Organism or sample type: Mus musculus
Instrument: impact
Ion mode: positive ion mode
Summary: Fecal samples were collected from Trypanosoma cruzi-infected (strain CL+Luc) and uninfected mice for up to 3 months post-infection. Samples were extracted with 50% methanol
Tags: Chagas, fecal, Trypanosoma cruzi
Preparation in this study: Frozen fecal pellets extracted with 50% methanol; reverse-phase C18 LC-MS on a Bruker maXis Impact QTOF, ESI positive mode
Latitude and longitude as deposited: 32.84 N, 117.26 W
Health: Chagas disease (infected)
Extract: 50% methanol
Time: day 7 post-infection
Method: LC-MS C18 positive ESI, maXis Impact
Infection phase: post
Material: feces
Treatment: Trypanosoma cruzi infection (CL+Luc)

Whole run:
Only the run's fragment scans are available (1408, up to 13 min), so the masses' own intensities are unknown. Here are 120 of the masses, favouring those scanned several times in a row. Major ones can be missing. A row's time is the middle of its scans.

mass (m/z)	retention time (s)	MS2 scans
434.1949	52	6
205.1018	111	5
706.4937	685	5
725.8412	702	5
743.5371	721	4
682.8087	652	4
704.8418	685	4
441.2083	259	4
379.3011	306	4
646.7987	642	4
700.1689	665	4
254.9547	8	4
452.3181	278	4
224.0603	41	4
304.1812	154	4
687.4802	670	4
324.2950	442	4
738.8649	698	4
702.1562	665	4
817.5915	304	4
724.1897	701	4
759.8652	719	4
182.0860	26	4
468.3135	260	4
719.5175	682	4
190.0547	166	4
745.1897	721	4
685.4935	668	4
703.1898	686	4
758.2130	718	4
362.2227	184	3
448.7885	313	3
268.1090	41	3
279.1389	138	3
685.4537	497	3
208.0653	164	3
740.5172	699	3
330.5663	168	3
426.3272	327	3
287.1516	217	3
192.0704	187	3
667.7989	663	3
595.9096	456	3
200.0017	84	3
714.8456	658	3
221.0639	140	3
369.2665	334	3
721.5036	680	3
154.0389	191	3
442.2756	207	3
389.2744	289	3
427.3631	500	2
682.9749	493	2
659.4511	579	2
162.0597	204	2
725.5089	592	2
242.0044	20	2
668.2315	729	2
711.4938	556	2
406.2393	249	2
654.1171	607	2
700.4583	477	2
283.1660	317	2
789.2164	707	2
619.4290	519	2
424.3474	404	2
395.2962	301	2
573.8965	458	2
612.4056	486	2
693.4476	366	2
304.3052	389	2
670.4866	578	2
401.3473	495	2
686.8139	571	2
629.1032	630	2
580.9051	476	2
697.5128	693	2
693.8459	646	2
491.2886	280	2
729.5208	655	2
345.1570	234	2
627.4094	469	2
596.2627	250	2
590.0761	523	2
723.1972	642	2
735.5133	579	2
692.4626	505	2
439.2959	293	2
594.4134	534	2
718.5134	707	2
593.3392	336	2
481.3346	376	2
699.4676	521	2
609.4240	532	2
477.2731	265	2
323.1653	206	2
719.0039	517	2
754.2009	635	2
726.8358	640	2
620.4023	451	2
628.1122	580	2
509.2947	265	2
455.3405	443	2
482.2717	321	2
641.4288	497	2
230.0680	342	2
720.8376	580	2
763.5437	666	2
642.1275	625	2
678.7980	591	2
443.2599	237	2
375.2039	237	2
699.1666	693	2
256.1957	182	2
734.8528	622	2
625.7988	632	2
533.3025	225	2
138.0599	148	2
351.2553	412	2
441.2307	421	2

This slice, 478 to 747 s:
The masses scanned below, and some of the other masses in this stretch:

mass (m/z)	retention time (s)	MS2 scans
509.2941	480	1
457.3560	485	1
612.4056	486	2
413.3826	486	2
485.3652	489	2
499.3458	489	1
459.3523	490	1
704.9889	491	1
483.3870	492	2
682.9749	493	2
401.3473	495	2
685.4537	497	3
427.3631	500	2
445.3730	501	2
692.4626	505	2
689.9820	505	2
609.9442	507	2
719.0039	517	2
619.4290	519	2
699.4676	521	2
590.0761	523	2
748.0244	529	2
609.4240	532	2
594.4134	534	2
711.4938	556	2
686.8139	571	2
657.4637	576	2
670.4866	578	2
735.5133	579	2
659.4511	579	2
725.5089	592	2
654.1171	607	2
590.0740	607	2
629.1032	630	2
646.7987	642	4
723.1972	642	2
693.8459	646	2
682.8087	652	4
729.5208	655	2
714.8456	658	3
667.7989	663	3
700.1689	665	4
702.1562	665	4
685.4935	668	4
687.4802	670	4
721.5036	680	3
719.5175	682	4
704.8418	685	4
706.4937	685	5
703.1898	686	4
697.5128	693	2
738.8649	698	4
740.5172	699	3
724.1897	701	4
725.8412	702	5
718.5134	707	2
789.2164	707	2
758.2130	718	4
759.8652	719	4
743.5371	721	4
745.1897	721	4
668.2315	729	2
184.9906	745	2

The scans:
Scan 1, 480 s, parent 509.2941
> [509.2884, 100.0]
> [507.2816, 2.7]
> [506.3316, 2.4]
Ion formula probably C29H42NaO6+. Another ion of the same compound would help confirm this.

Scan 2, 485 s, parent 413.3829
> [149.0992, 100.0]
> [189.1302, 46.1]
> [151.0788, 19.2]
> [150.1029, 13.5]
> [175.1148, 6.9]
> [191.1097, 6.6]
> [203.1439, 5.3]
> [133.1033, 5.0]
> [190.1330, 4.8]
Ion formula probably C29H49O+. This scan alone may not settle the call. Much of the strong signal is not assigned to this ion.

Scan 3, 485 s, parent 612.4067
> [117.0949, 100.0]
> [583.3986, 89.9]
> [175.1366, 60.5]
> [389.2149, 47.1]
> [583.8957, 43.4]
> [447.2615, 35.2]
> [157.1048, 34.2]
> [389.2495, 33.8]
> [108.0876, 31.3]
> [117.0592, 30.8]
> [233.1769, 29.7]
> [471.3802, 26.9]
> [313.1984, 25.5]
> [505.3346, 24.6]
No formula scored well. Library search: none.

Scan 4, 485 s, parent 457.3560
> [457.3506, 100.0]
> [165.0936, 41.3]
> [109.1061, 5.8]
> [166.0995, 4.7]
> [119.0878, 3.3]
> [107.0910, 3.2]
Ion formula probably C26H49O6+. This scan alone may not settle the call.
Assigned peaks: 457.3506 C26H49O6+ precursor; 165.0936 C10H13O2+

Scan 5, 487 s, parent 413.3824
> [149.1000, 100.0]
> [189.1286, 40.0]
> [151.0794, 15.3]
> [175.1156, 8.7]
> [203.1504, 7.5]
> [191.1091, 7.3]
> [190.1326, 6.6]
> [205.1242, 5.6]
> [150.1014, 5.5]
Ion formula probably C29H49O+. This scan alone may not settle the call.

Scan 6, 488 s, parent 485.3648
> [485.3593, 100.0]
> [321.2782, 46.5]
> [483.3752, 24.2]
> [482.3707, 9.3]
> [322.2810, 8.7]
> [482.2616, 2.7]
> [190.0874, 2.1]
Likely formula C29H50O4 ([M+Na]+, ion C29H50NaO4+). Another ion of the same compound would help confirm this.

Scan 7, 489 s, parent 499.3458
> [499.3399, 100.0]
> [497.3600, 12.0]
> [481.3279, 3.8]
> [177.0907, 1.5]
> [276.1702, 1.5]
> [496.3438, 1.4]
Ion formula probably C29H48NaO5+. This scan alone may not settle the call.

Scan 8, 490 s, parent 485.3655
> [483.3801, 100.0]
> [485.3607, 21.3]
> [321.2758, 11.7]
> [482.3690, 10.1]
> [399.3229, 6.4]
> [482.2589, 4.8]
Ion formula probably C29H50NaO4+. Another ion of the same compound would help confirm this. Much of the strong signal is not assigned to this ion.

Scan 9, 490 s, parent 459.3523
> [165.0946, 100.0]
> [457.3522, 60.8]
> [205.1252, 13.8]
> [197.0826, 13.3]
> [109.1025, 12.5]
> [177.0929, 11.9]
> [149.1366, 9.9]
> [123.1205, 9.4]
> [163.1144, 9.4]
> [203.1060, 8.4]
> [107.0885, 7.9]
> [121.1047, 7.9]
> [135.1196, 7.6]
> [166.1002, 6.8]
The ion is C29H47O4+. This scan alone may not settle the call. Much of the strong signal is not assigned to this ion.

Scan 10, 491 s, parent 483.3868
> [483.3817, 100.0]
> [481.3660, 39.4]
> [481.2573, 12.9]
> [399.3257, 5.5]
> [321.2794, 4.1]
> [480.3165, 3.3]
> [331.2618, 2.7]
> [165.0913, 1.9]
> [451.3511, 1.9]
Ion formula probably C30H52NaO3+. This scan alone may not settle the call.

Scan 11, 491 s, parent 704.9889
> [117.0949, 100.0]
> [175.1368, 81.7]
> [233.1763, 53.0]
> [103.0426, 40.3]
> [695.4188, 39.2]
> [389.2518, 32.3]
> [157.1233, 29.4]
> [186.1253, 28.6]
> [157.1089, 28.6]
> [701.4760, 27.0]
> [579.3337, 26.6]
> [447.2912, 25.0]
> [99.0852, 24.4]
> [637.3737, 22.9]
Tentative formulas, best first: C19H22BrF3KN4O14+, score 1.00. Top candidate: [M+K]+ of C19H22BrF3N4O14. If C19H22BrF3KN4O14+: fragment formulas: 186.1253 C8H16N3O2+, 157.1233 C9H17O2+, 157.1089 C6H13N4O+. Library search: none.

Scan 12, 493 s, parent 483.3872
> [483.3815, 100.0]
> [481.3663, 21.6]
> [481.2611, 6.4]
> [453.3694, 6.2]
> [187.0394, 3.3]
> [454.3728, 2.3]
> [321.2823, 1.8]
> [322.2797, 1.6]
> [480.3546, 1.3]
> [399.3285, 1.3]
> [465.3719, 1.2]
Ion formula probably C30H52NaO3+. This scan alone may not settle the call.

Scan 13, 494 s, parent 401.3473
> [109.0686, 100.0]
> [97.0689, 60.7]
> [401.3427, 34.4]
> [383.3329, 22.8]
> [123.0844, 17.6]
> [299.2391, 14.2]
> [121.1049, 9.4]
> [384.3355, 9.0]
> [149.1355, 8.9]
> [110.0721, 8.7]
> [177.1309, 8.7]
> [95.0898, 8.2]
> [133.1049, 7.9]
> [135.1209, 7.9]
Likely formula C27H44O2 ([M+H]+, ion C27H45O2+). Much of the strong signal is not assigned to this ion.

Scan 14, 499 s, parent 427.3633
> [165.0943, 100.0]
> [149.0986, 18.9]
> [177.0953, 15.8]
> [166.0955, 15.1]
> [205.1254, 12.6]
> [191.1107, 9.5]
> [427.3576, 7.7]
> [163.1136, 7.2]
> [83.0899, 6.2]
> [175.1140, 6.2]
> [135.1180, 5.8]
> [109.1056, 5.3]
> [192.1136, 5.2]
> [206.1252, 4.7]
Ion formula probably C29H47O2+. This scan alone may not settle the call. Much of the strong signal is not assigned to this ion.

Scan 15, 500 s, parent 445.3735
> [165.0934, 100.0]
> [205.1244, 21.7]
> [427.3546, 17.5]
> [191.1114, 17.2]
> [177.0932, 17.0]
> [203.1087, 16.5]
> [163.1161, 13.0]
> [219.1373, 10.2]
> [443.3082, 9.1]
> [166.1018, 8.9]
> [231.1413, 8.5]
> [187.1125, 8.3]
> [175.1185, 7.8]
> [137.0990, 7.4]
Ion formula probably C29H49O3+. This scan alone may not settle the call.
Assigned peaks: 231.1413 C15H19O2+; 219.1373 C14H19O2+; 205.1244 C13H17O2+; 203.1087 C13H15O2+; 187.1125 C13H15O+; 177.0932 C11H13O2+; 165.0934 C10H13O2+

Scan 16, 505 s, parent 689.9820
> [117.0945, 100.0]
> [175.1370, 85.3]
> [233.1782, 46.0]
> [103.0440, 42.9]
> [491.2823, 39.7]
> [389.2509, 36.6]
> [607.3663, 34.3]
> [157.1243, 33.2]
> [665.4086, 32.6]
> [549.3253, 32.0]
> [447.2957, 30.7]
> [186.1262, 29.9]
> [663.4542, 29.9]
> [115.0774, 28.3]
No formula scored well. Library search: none.

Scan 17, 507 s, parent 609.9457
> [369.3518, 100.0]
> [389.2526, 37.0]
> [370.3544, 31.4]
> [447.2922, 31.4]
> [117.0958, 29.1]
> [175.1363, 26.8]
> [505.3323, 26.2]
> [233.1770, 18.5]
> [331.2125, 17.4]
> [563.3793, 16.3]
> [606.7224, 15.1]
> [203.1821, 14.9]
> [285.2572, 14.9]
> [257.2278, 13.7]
No formula scored well. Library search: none.

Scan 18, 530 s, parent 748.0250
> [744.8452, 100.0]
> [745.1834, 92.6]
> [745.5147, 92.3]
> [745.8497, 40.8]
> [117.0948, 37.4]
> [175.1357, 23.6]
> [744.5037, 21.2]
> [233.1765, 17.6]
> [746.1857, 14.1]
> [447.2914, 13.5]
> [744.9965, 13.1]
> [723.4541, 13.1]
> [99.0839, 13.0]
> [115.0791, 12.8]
No formula scored well. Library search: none.

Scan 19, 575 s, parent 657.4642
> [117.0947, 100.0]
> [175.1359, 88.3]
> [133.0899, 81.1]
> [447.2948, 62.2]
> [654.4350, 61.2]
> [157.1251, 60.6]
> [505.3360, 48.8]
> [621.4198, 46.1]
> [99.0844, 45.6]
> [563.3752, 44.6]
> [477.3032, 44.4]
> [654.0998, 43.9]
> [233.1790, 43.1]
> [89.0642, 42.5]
Ion formula probably C34H66NaO10+. The call may need more than this one scan. Much of the strong signal is not assigned to this ion.

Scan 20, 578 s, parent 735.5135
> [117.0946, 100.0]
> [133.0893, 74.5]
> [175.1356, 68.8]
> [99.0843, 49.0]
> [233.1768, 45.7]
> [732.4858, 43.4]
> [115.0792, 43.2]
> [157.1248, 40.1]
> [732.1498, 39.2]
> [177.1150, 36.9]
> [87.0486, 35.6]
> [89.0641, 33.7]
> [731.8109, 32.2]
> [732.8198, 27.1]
No formula scored well. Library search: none.

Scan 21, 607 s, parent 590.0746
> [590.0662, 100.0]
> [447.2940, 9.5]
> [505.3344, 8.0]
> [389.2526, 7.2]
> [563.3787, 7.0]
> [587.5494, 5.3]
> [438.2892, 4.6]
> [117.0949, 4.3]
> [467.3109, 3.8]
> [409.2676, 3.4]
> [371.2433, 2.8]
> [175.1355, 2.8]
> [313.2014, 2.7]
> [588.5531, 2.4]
Likely inorganic or metal-containing ion. This scan alone may not settle the call.

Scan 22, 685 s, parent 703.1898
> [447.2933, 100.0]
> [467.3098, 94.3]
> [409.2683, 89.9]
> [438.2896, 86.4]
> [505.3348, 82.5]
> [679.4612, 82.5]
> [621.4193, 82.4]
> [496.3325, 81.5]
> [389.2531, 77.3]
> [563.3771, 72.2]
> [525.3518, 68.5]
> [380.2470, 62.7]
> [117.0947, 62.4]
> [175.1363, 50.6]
No formula scored well. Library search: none.

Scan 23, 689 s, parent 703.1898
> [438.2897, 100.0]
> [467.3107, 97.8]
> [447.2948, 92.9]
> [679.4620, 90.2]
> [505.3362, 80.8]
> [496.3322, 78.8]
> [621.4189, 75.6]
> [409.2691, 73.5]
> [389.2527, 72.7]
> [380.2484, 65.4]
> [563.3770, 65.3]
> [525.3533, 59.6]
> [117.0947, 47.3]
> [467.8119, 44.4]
No formula scored well. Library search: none.

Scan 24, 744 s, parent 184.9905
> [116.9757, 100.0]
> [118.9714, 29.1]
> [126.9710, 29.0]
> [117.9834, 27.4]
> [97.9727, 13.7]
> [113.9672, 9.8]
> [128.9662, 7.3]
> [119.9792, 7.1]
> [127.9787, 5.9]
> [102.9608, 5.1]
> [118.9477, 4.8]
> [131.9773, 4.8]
Likely inorganic or metal-containing ion.

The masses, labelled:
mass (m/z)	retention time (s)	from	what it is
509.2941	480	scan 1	tentatively C29H42NaO6+
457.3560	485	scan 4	tentatively C26H49O6+
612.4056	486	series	likely an ethoxylated polymer, one of a series with steps of C2H4O
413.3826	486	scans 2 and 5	tentatively C29H49O+ (the spectrum may be mixed)
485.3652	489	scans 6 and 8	probably C29H50O4 [M+Na]+
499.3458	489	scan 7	tentatively C29H48NaO5+
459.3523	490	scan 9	probably C29H47O4+ (the spectrum may be mixed)
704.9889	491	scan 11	unknown
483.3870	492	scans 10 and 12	tentatively C30H52NaO3+
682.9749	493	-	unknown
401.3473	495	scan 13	probably C27H44O2 [M+H]+ (the spectrum may be mixed)
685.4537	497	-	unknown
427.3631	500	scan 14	tentatively C29H47O2+ (the spectrum may be mixed)
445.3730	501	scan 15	tentatively C29H49O3+
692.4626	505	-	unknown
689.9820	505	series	likely an ethoxylated polymer, one of a series with steps of C2H4O
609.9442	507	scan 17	unknown
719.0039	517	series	likely an ethoxylated polymer, one of a series with steps of C2H4O
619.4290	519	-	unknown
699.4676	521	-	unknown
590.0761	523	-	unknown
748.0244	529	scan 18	unknown
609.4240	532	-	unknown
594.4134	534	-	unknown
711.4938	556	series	likely an ethoxylated polymer, one of a series with steps of C2H4O
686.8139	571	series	likely an ethoxylated polymer, one of a series with steps of C2H4O
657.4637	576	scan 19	tentatively C34H66NaO10+ (the spectrum may be mixed), in a PEG-type series, so probably a contaminant
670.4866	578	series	likely an ethoxylated polymer, one of a series with steps of C2H4O
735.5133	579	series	likely an ethoxylated polymer, one of a series with steps of C2H4O
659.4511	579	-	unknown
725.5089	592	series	likely an ethoxylated polymer, one of a series with steps of C2H4O
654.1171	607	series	likely an ethoxylated polymer, one of a series with steps of C2H4O
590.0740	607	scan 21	probably an inorganic or metal-containing ion
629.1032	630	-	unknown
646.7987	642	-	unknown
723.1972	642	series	likely an ethoxylated polymer, one of a series with steps of C2H4O
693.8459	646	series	likely an ethoxylated polymer, one of a series with steps of C2H4O
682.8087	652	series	likely an ethoxylated polymer, one of a series with steps of C2H4O
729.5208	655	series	likely an ethoxylated polymer, one of a series with steps of C2H4O
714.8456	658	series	likely an ethoxylated polymer, one of a series with steps of C2H4O
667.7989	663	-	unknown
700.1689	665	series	likely an ethoxylated polymer, one of a series with steps of C2H4O
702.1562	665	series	likely an ethoxylated polymer, one of a series with steps of C2H4O
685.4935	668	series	likely an ethoxylated polymer, one of a series with steps of C2H4O
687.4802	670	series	likely an ethoxylated polymer, one of a series with steps of C2H4O
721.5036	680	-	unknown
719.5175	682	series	likely an ethoxylated polymer, one of a series with steps of C2H4O
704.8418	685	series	likely an ethoxylated polymer, one of a series with steps of C2H4O
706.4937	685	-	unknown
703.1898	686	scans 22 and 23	unknown
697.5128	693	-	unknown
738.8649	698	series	likely an ethoxylated polymer, one of a series with steps of C2H4O
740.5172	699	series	likely an ethoxylated polymer, one of a series with steps of C2H4O
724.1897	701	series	likely an ethoxylated polymer, one of a series with steps of C2H4O
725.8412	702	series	likely an ethoxylated polymer, one of a series with steps of C2H4O
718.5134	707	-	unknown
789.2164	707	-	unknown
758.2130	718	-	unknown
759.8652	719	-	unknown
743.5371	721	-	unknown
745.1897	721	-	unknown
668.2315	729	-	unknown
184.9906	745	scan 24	probably an inorganic or metal-containing ion